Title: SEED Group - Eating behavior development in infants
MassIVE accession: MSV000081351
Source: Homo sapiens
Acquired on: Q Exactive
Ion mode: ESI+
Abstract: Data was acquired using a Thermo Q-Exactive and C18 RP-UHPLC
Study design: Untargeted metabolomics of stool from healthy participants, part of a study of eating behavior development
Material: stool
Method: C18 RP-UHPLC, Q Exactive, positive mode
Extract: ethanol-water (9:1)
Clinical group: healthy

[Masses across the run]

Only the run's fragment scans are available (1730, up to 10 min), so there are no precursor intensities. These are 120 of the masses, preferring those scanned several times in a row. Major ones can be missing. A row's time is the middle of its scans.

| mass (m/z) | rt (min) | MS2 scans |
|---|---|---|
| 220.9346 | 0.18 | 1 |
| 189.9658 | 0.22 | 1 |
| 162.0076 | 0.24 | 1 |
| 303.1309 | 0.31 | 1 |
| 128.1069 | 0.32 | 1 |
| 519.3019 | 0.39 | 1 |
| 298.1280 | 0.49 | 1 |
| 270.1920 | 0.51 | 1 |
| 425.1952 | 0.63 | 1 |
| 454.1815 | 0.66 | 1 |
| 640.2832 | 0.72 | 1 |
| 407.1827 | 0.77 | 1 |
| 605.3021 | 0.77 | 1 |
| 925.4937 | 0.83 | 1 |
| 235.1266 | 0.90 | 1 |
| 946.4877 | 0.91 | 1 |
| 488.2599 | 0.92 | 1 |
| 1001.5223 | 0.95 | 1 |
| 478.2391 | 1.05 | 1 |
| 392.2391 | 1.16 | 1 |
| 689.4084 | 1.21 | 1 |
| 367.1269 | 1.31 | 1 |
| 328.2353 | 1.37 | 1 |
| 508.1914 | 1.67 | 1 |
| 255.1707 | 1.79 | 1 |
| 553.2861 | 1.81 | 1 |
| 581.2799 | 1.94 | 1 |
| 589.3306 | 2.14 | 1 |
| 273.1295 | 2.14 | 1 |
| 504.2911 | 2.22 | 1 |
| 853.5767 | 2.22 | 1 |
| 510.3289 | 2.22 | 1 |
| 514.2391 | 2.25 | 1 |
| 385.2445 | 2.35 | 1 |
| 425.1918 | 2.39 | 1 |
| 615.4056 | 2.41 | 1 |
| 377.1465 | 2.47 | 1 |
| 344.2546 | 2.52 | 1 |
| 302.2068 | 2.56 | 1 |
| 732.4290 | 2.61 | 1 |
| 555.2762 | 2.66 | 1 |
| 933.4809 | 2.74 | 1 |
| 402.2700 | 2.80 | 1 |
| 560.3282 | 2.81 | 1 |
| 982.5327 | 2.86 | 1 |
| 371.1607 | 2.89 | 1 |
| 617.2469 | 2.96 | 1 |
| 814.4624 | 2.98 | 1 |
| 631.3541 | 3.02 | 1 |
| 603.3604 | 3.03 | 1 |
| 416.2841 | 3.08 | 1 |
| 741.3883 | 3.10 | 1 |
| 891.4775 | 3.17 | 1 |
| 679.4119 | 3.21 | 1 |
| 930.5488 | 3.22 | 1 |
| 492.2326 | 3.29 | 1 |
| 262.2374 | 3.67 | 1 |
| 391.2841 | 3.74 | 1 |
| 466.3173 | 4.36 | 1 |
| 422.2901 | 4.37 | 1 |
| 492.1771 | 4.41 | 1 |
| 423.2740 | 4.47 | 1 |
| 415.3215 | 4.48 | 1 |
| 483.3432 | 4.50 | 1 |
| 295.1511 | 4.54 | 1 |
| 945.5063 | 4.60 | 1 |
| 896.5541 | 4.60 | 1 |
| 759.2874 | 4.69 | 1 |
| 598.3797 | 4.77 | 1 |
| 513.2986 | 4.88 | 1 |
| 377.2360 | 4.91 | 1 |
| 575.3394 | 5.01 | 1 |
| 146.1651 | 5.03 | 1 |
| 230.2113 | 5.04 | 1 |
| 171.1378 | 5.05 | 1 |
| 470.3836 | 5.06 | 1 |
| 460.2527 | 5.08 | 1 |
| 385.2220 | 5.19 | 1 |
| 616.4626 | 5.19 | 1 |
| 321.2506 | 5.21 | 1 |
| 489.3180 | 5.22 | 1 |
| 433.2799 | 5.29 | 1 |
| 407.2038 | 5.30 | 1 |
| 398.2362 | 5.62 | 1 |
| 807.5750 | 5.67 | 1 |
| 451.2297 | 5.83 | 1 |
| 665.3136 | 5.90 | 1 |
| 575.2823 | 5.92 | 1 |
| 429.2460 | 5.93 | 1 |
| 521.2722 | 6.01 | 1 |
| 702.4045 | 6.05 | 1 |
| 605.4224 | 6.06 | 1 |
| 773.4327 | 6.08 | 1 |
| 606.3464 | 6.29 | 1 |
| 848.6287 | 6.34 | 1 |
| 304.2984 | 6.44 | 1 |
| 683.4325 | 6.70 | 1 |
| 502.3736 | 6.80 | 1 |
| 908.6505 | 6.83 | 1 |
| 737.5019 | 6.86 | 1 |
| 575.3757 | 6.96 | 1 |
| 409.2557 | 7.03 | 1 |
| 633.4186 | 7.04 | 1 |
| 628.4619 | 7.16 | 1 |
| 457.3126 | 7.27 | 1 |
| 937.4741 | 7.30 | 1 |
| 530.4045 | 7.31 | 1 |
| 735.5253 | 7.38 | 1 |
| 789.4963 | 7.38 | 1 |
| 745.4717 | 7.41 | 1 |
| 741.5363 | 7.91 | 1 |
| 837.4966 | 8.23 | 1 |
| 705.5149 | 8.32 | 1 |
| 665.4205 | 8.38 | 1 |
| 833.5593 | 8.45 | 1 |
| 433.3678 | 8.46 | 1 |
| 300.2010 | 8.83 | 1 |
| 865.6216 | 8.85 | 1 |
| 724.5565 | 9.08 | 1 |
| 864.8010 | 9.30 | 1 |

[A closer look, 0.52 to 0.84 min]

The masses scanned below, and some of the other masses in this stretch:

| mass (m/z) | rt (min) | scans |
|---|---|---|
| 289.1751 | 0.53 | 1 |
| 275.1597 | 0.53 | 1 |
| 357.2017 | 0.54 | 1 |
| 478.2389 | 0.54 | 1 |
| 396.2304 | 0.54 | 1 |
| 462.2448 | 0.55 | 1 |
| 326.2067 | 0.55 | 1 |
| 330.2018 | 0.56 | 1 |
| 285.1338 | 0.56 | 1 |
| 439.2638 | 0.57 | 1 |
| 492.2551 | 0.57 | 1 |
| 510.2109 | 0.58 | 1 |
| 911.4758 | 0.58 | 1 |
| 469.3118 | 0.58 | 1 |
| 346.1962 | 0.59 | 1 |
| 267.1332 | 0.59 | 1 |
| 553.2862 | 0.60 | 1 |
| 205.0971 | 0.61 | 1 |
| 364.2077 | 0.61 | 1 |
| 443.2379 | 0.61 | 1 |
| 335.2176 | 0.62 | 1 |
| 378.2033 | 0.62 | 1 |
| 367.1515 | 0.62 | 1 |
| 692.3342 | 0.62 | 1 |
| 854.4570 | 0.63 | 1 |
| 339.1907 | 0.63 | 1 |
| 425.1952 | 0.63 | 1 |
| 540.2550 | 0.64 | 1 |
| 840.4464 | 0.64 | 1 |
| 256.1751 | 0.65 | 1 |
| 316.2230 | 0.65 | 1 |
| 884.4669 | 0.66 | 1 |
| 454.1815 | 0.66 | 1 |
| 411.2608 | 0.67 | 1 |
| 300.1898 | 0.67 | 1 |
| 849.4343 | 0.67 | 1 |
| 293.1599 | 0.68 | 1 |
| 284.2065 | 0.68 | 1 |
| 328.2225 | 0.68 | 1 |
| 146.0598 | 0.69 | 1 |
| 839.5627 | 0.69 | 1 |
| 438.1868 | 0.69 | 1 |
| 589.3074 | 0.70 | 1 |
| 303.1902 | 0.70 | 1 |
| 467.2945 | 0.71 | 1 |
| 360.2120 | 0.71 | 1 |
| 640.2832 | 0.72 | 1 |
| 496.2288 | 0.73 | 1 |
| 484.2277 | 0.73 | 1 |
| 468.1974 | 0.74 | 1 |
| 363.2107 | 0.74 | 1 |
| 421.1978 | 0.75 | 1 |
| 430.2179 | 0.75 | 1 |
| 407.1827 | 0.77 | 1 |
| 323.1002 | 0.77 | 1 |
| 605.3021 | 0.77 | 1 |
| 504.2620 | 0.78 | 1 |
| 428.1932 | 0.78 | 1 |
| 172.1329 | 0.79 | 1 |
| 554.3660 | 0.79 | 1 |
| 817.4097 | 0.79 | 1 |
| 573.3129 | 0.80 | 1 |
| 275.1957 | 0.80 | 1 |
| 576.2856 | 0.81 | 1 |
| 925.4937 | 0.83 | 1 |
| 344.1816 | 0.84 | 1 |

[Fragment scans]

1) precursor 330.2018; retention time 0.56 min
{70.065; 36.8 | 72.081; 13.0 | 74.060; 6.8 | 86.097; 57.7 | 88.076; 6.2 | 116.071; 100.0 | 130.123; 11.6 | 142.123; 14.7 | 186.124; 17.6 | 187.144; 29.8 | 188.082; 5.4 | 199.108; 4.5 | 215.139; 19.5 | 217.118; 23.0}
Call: Likely formula C15H27N3O5 ([M+H]+, ion C15H28N3O5+).
Chance of each structure for C15H27N3O5 [M+H]+:
  Ile-Thr-Pro, CCC(C)C(N)C(=O)NC(C(=O)N1CCCC1C(=O)O)C(C)O: 9%
  Leu-Thr-Pro, CC(C)CC(N)C(=O)NC(C(=O)N1CCCC1C(=O)O)C(C)O: 7%
  none of these: 84%
Peak assignments:
  70.065 C4H8N+
  72.081 C4H10N+
  74.060 C3H8NO+
  86.097 C5H12N+
  88.076 C4H10NO+
  116.071 C5H10NO2+
  130.123 C7H16NO+
  142.123 C8H16NO+
  186.124 C8H16N3O2+
  187.144 C9H19N2O2+
  199.108 C9H15N2O3+
  215.139 C10H19N2O3+
  217.118 C9H17N2O4+

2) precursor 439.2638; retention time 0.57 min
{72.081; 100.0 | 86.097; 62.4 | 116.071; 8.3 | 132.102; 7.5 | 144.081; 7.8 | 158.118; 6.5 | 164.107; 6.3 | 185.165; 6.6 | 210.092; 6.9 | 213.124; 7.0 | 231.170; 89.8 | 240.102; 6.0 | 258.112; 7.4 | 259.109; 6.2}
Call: By mass alone: 164.107 C10H14NO+, 158.118 C8H16NO2+, 144.081 C10H10N+, 116.071 C5H10NO2+, 86.097 C5H12N+, 72.081 C4H10N+. Commonly read as 86.097 (leucine or isoleucine immonium), though other structures fit. Formula candidates: C19H39N2O9+, score 0.18. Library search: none.

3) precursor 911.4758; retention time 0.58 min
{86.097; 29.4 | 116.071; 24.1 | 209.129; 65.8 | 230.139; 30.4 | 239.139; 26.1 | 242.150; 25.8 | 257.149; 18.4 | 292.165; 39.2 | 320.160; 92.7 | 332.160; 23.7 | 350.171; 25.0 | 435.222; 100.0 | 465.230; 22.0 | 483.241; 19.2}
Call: By mass alone: 116.071 C5H10NO2+, 86.097 C5H12N+. Commonly read as 86.097 (leucine or isoleucine immonium), though other structures fit. No confident formula. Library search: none.

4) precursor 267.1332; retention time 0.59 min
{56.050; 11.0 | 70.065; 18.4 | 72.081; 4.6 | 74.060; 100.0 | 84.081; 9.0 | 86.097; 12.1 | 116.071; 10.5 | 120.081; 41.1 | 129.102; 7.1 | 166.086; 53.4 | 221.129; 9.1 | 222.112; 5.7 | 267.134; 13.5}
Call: Putatively H-Thr-Phe-OH (C13H18N2O4, [M+H]+): CC(O)C(N)C(=O)NC(Cc1ccccc1)C(=O)O.
Peak assignments:
  56.050 C3H6N+
  70.065 C4H8N+
  72.081 C4H10N+
  74.060 C3H8NO+
  84.081 C5H10N+
  86.097 C5H12N+
  116.071 C5H10NO2+
  120.081 C8H10N+ phenylalanine immonium
  129.102 C6H13N2O+
  166.086 C9H12NO2+ (*NC(Cc1ccccc1)C(=O)O)
  221.129 C12H17N2O2+
  267.134 precursor

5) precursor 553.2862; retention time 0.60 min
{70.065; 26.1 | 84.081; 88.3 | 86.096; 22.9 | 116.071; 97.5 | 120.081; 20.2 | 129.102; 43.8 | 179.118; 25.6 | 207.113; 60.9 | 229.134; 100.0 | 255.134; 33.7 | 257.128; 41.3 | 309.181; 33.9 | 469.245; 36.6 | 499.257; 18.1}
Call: Likely formula C26H40N4O9 ([M+H]+, ion C26H41N4O9+).
Chance of each structure for C26H40N4O9 [M+H]+:
  NCCCCC(NCC(=O)C(O)C(O)C(O)CO)C(=O)NC(Cc1ccccc1)C(=O)N1CCCC1C(=O)O (in silico): 13%
  NC(CCCCNCC(=O)C(O)C(O)C(O)CO)C(=O)NC(Cc1ccccc1)C(=O)N1CCCC1C(=O)O (in silico): 3%
  none of these: 84%
Peak assignments:
  70.065 C4H8N+
  84.081 C5H10N+
  86.096 C5H12N+
  116.071 C5H10NO2+
  120.081 C8H10N+
  129.102 C6H13N2O+
  179.118 C10H15N2O+
  207.113 C11H15N2O2+
  229.134 C14H17N2O+
  255.134 C12H19N2O4+
  257.128 C15H17N2O2+
  309.181 C16H25N2O4+
  499.257 C26H35N4O6+

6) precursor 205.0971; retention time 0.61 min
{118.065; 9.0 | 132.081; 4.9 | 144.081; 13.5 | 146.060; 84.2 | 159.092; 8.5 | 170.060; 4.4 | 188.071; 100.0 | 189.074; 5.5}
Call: [M+H]+ of Tryptophan (C11H12N2O2); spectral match. NC(Cc1c[nH]c2ccccc12)C(=O)O Ambiguous: O=C(O)CNCc1c[nH]c2ccccc12 fits too.
Peak assignments:
  118.065 C8H8N+
  132.081 C9H10N+
  144.081 C10H10N+
  146.060 C9H8NO+
  159.092 C10H11N2+
  170.060 C11H8NO+
  188.071 C11H10NO2+

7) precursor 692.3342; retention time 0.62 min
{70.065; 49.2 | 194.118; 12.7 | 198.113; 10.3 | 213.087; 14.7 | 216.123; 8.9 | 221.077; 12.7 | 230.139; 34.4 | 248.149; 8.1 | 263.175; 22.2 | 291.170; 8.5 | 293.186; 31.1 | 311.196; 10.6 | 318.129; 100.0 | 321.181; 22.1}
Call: By mass alone: 70.065 C4H8N+. Commonly read as 70.065 (proline immonium), though other structures fit. No confident formula. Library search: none.

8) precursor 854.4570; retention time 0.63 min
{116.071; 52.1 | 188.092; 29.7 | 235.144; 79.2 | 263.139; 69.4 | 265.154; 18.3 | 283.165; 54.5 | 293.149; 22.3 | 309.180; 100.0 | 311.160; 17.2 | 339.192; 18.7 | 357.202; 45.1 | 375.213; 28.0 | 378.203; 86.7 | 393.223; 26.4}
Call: By mass alone: 116.071 C5H10NO2+. No confident formula. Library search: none.

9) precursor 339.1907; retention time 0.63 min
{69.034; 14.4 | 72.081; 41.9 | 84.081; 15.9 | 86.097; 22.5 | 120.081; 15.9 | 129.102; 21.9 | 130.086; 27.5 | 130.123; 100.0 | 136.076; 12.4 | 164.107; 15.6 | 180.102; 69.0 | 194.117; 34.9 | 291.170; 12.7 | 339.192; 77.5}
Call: Composition C17H27N2O5+; not identified further. Class: Carboxylic acids and derivatives.
Peak assignments:
  69.034 C4H5O+
  72.081 C4H10N+
  84.081 C5H10N+
  86.097 C5H12N+
  120.081 C8H10N+
  129.102 C6H13N2O+
  130.086 C6H12NO2+
  130.123 C7H16NO+
  136.076 C8H10NO+
  164.107 C10H14NO+
  180.102 C10H14NO2+
  194.117 C11H16NO2+
  291.170 C16H23N2O3+
  339.192 precursor

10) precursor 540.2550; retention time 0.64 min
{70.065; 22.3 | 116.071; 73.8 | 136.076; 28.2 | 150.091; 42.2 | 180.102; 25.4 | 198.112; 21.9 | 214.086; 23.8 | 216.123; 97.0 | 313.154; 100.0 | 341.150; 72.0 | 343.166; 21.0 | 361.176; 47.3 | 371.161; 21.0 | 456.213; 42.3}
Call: Likely formula C25H37N3O10 ([M+H]+, ion C25H38N3O10+).
Chance of each structure for C25H37N3O10 [M+H]+:
  CC(C)C(NCC(=O)C(O)C(O)C(O)CO)C(=O)NC(Cc1ccc(O)cc1)C(=O)N1CCCC1C(=O)O (in silico): 11%
  CC(C)C(NC(=O)C(Cc1ccc(O)cc1)NCC(=O)C(O)C(O)C(O)CO)C(=O)N1CCCC1C(=O)O (in silico): 6%
  none of these: 83%
Peak assignments:
  70.065 C4H8N+
  116.071 C5H10NO2+
  136.076 C8H10NO+
  150.091 C9H12NO+
  180.102 C10H14NO2+
  198.112 C10H16NO3+
  214.086 C13H12NO2+
  216.123 C10H18NO4+
  313.154 C18H21N2O3+
  343.166 C19H23N2O4+
  361.176 C19H25N2O5+
  456.213 C24H30N3O6+

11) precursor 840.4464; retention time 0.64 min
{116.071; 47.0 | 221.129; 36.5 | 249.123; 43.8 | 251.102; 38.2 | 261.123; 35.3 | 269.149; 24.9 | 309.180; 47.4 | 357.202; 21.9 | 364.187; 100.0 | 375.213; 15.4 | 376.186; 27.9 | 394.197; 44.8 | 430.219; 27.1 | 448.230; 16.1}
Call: By mass alone: 116.071 C5H10NO2+. No confident formula. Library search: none.

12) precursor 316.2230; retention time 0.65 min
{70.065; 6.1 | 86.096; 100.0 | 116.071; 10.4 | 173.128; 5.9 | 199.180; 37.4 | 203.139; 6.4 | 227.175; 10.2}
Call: Likely formula C15H29N3O4 ([M+H]+, ion C15H30N3O4+).
Chance of each structure for C15H29N3O4 [M+H]+:
  Ile-Ile-Ala, CCC(C)C(N)C(=O)NC(C(=O)NC(C)C(=O)O)C(C)CC: 9%
  Leu-Leu-Ala, CC(C)CC(N)C(=O)NC(CC(C)C)C(=O)NC(C)C(=O)O: 6%
  Ile-Leu-Ala, CCC(C)C(N)C(=O)NC(CC(C)C)C(=O)NC(C)C(=O)O: 6%
  Leu-Ile-Ala, CCC(C)C(NC(=O)C(N)CC(C)C)C(=O)NC(C)C(=O)O: 5%
  none of these: 74%
Peak assignments:
  70.065 C4H8N+
  86.096 C5H12N+
  116.071 C5H10NO2+
  173.128 C8H17N2O2+
  199.180 C11H23N2O+
  203.139 C9H19N2O3+
  227.175 C12H23N2O2+

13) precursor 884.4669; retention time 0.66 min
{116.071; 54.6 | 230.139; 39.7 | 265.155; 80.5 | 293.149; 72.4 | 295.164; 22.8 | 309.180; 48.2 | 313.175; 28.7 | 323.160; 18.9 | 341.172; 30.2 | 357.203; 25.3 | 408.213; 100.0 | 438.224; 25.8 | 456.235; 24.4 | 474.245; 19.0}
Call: Tentative composition C34H66N11O16+. This ion alone may not settle the call.
Peak assignments:
  116.071 C5H10NO2+
  265.155 C14H21N2O3+
  295.164 C15H23N2O4+
  309.180 C16H25N2O4+
  313.175 C15H25N2O5+

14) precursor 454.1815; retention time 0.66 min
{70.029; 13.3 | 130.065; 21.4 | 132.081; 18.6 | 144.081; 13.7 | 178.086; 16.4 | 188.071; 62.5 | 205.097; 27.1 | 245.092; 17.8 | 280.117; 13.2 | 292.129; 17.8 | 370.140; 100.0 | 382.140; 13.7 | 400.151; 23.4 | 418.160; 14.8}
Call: Likely formula C20H27N3O9 ([M+H]+, ion C20H28N3O9+).
Chance of each structure for C20H27N3O9 [M+H]+:
  O=C(O)C(Cc1c[nH]c2ccccc12)NC(=O)C(CO)NCC(=O)C(O)C(O)C(O)CO (in silico): 11%
  O=C(O)C(Cc1c[nH]c2ccccc12)NC(=O)C(CO)NCC1(O)OC(CO)C(O)C1O (in silico): 3%
  none of these: 86%
Peak assignments:
  70.029 C3H4NO+
  130.065 C9H8N+
  132.081 C9H10N+
  144.081 C10H10N+
  178.086 C10H12NO2+
  188.071 C11H10NO2+
  205.097 C11H13N2O2+
  245.092 C13H13N2O3+
  280.117 C14H18NO5+
  292.129 C14H18N3O4+
  370.140 C19H20N3O5+
  382.140 C20H20N3O5+
  400.151 C20H22N3O6+
  418.160 C20H24N3O7+

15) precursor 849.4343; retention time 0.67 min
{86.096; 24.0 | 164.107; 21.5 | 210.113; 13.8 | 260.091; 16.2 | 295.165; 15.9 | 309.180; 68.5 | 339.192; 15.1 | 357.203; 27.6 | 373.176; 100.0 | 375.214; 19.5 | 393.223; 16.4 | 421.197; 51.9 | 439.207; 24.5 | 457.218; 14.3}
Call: By mass alone: 164.107 C10H14NO+, 86.096 C5H12N+. Commonly read as 86.096 (leucine or isoleucine immonium), though other structures fit. No confident formula. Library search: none.

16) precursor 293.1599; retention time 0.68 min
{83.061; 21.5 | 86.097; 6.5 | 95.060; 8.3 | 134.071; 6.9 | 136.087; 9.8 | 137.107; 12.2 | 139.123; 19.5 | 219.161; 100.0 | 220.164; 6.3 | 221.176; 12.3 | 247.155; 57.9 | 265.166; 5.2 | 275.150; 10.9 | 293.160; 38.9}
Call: Composition C14H21N4O3+; not identified further.
Chance of each structure for C14H20N4O3 [M+H]+:
  CC(C)CC1NC=CN(C(Cc2cnc[nH]2)C(=O)O)C1=O (in silico): 10%
  none of these: 90%
Peak assignments:
  83.061 C4H7N2+
  86.097 C5H12N+
  95.060 C5H7N2+
  134.071 C7H8N3+
  136.087 C7H10N3+
  137.107 C8H13N2+
  139.123 C8H15N2+
  219.161 C12H19N4+
  221.176 C12H21N4+
  247.155 C13H19N4O+
  265.166 C13H21N4O2+
  275.150 C14H19N4O2+
  293.160 precursor

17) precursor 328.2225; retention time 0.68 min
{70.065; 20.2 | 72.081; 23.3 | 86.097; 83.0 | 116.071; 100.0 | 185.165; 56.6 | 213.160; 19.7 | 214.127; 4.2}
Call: Likely formula C16H29N3O4 ([M+H]+, ion C16H30N3O4+).
Chance of each structure for C16H29N3O4 [M+H]+:
  Ile-Val-Pro, CCC(C)C(N)C(=O)NC(C(=O)N1CCCC1C(=O)O)C(C)C: 10%
  Val-Ile-Pro, CCC(C)C(NC(=O)C(N)C(C)C)C(=O)N1CCCC1C(=O)O: 8%
  Leu-Val-Pro, CC(C)CC(N)C(=O)NC(C(=O)N1CCCC1C(=O)O)C(C)C: 6%
  Val-Leu-Pro, CC(C)CC(NC(=O)C(N)C(C)C)C(=O)N1CCCC1C(=O)O: 4%
  none of these: 72%
Peak assignments:
  70.065 C4H8N+
  72.081 C4H10N+
  86.097 C5H12N+
  116.071 C5H10NO2+
  185.165 C10H21N2O+
  213.160 C11H21N2O2+

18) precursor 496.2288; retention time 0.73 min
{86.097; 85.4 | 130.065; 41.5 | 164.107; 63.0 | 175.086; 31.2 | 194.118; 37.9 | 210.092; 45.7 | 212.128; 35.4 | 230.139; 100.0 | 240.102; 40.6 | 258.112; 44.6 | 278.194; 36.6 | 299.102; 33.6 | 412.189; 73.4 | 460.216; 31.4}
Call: By mass alone: 164.107 C10H14NO+, 130.065 C9H8N+, 86.097 C5H12N+. Commonly read as 130.065 (indole methylene), 86.097 (leucine or isoleucine immonium), though other structures fit. No confident formula. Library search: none.

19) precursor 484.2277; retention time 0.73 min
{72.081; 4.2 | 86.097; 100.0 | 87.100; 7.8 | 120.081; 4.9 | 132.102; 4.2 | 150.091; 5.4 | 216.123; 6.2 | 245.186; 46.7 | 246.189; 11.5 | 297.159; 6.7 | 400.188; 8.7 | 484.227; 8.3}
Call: Tentative composition C20H35N3NaO9+. A better scan would help confirm this.
Peak assignments:
  72.081 C4H10N+
  86.097 C5H12N+
  120.081 C8H10N+
  132.102 C6H14NO2+
  150.091 C9H12NO+
  216.123 C10H18NO4+
  245.186 C12H25N2O3+
  297.159 C18H21N2O2+
  484.227 precursor

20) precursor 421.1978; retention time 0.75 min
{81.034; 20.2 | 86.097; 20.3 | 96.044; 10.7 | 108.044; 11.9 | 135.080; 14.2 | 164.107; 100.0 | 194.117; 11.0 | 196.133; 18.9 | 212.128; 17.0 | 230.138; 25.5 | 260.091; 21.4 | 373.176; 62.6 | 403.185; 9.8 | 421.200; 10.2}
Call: By mass alone: 164.107 C10H14NO+, 135.080 C9H11O+, 108.044 C6H6NO+, 96.044 C5H6NO+, 86.097 C5H12N+, 81.034 C5H5O+. Commonly read as 86.097 (leucine or isoleucine immonium), though other structures fit. Formula candidates: C21H29N2O7+, score 0.46. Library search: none.

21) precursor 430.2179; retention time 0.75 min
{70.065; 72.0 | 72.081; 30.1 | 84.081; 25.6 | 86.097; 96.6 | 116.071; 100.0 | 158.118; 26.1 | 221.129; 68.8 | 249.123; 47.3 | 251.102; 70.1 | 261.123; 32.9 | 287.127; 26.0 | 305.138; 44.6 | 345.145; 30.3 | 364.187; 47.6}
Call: Tentative composition C19H32N3O8+. This ion alone may not settle the call.
Peak assignments:
  70.065 C4H8N+
  72.081 C4H10N+
  84.081 C5H10N+
  86.097 C5H12N+
  116.071 C5H10NO2+
  158.118 C8H16NO2+
  221.129 C12H17N2O2+
  249.123 C13H17N2O3+
  251.102 C12H15N2O4+
  287.127 C17H19O4+
  305.138 C17H21O5+
  345.145 C18H21N2O5+
  364.187 C18H26N3O5+

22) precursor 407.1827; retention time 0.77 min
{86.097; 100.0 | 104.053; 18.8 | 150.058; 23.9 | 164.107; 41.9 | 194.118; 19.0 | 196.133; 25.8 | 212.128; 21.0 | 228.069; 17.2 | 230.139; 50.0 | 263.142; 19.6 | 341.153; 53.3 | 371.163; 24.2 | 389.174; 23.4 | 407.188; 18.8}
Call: Neutral losses: H2O to 389.174, 2 H2O to 371.163. By mass alone: 164.107 C10H14NO+, 86.097 C5H12N+. Commonly read as 86.097 (leucine or isoleucine immonium), though other structures fit. Formula candidates: C17H31N2O7S+, score 0.23. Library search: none.

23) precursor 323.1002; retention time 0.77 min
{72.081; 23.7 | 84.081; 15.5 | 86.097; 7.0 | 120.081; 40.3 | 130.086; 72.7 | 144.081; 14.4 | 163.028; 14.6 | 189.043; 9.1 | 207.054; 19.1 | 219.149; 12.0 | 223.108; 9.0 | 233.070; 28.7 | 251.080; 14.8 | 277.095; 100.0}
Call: Neutral losses: CH2O2 to 277.095. By mass alone: 144.081 C10H10N+, 130.086 C6H12NO2+, 120.081 C8H10N+, 86.097 C5H12N+, 84.081 C5H10N+, 72.081 C4H10N+. Commonly read as 120.081 (phenylalanine immonium), 84.081 (lysine or pipecolate immonium), though other structures fit. No confident formula. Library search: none.

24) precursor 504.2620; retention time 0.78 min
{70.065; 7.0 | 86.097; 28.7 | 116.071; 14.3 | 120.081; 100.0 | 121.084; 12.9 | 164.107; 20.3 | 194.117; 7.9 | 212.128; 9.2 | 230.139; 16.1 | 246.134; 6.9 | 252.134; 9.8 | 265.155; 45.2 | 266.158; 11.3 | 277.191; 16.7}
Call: By mass alone: 164.107 C10H14NO+, 120.081 C8H10N+, 116.071 C5H10NO2+, 86.097 C5H12N+, 70.065 C4H8N+. Commonly read as 120.081 (phenylalanine immonium), 86.097 (leucine or isoleucine immonium), though other structures fit. No confident formula. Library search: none.

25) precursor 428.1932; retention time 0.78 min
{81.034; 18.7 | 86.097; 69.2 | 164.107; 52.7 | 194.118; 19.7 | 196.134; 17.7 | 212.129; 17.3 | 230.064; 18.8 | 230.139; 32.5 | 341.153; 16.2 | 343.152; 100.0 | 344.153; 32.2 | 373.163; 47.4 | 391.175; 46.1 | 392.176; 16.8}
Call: By mass alone: 164.107 C10H14NO+, 86.097 C5H12N+, 81.034 C5H5O+. Commonly read as 86.097 (leucine or isoleucine immonium), though other structures fit. No confident formula. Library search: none.

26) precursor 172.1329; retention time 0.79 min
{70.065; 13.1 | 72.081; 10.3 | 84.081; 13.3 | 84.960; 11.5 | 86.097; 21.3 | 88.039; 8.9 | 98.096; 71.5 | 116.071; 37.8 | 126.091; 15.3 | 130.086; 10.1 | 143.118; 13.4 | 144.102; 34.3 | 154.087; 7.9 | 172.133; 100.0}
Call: Likely formula C9H17NO2 ([M+H]+, ion C9H18NO2+).
Peak assignments:
  70.065 C4H8N+
  72.081 C4H10N+
  84.081 C5H10N+
  86.097 C5H12N+
  88.039 C3H6NO2+
  98.096 C6H12N+
  116.071 C5H10NO2+
  126.091 C7H12NO+
  130.086 C6H12NO2+
  144.102 C7H14NO2+
  172.133 precursor

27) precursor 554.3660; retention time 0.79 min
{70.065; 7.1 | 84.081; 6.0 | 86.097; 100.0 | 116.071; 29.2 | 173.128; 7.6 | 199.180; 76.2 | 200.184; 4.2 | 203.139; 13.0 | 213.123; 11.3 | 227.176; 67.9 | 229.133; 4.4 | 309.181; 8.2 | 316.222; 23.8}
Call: By mass alone: 116.071 C5H10NO2+, 86.097 C5H12N+, 84.081 C5H10N+, 70.065 C4H8N+. Commonly read as 86.097 (leucine or isoleucine immonium), though other structures fit. No confident formula. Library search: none.

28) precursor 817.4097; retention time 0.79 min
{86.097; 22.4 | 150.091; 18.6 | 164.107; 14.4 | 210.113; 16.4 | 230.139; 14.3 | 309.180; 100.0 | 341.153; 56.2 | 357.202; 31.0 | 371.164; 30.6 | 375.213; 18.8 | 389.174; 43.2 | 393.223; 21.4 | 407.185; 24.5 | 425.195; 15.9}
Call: By mass alone: 150.091 C9H12NO+, 86.097 C5H12N+. Commonly read as 86.097 (leucine or isoleucine immonium), though other structures fit. No confident formula. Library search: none.

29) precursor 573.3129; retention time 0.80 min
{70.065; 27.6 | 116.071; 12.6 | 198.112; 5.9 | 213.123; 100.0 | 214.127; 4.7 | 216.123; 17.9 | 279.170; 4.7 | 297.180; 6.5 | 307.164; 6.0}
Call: Tentative composition C26H45N4O10+.
Peak assignments:
  70.065 C4H8N+
  116.071 C5H10NO2+
  198.112 C10H16NO3+
  213.123 C10H17N2O3+
  216.123 C10H18NO4+
  279.170 C15H23N2O3+
  297.180 C15H25N2O4+
  307.164 C16H23N2O4+

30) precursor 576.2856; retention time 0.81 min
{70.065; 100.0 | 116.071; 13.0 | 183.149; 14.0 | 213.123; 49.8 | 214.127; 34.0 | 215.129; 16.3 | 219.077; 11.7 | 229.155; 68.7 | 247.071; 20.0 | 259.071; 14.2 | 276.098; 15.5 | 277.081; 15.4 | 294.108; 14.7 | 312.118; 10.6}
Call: Tentative composition C23H46NO15+. This ion alone may not settle the call. Much of the strong signal is not assigned to this ion.

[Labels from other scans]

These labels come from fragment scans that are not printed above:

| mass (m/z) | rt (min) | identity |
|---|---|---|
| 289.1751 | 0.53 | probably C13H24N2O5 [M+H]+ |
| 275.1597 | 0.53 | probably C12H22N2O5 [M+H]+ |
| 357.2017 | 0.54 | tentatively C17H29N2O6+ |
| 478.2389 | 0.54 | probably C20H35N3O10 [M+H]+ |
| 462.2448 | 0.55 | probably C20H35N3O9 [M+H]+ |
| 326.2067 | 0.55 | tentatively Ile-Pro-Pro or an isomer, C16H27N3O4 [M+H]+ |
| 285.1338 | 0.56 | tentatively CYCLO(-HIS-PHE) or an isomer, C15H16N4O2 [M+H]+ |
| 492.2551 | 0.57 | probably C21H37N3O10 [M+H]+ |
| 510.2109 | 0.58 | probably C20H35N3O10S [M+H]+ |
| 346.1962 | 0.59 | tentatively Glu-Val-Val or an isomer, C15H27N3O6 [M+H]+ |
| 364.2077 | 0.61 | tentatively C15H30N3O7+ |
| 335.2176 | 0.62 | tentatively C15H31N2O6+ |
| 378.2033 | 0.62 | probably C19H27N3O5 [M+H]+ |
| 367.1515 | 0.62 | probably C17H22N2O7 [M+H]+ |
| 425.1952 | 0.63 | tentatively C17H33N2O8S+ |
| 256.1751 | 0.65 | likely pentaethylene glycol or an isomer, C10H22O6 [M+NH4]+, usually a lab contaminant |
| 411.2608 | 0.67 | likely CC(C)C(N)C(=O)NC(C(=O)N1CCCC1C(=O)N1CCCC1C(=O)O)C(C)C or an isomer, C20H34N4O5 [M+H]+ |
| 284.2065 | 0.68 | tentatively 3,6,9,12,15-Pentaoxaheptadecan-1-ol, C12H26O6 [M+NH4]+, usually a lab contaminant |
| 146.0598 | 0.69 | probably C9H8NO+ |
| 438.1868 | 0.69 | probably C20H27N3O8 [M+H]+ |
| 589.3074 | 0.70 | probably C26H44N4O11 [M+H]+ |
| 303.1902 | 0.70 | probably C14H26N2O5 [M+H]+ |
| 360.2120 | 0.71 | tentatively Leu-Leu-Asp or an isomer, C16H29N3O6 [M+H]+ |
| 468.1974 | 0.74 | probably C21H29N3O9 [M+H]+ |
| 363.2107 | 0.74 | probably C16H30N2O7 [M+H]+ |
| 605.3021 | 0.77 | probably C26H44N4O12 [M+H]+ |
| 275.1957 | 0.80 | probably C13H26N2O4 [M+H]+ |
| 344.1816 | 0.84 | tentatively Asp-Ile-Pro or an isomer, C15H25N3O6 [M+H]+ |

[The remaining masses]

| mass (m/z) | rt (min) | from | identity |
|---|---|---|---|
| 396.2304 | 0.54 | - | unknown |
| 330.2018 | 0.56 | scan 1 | probably C15H27N3O5 [M+H]+ |
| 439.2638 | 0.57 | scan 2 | unknown |
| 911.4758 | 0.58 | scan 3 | unknown |
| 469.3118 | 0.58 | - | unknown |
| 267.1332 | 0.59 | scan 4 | putatively H-Thr-Phe-OH, C13H18N2O4 [M+H]+ |
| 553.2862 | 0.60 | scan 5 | probably C26H40N4O9 [M+H]+ |
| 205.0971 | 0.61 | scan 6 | putatively Tryptophan or an isomer, C11H12N2O2 [M+H]+ |
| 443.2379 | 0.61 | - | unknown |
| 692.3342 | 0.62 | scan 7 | unknown |
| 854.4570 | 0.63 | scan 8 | unknown |
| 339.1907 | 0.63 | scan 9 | C17H27N2O5+ |
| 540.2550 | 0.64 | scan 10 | probably C25H37N3O10 [M+H]+ |
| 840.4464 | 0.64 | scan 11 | unknown |
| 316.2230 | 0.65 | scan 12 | probably C15H29N3O4 [M+H]+ |
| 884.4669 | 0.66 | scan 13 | tentatively C34H66N11O16+ |
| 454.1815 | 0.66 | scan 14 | probably C20H27N3O9 [M+H]+ |
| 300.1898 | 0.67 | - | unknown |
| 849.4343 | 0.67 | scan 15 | unknown |
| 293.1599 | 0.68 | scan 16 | C14H21N4O3+ |
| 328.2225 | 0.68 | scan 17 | probably C16H29N3O4 [M+H]+ |
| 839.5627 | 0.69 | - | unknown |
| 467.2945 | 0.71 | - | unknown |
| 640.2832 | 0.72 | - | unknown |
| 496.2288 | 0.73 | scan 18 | unknown |
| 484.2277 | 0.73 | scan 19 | tentatively C20H35N3NaO9+ |
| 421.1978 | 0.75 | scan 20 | unknown |
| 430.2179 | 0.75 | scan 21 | tentatively C19H32N3O8+ |
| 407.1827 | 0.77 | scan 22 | unknown |
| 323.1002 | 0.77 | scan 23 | unknown |
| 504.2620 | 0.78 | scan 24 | unknown |
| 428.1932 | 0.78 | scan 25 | unknown |
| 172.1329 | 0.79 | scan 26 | probably C9H17NO2 [M+H]+ |
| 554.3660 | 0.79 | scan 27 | unknown |
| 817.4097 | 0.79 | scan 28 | unknown |
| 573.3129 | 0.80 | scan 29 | tentatively C26H45N4O10+ |
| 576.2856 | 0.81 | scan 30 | tentatively C23H46NO15+ (the spectrum may be mixed) |
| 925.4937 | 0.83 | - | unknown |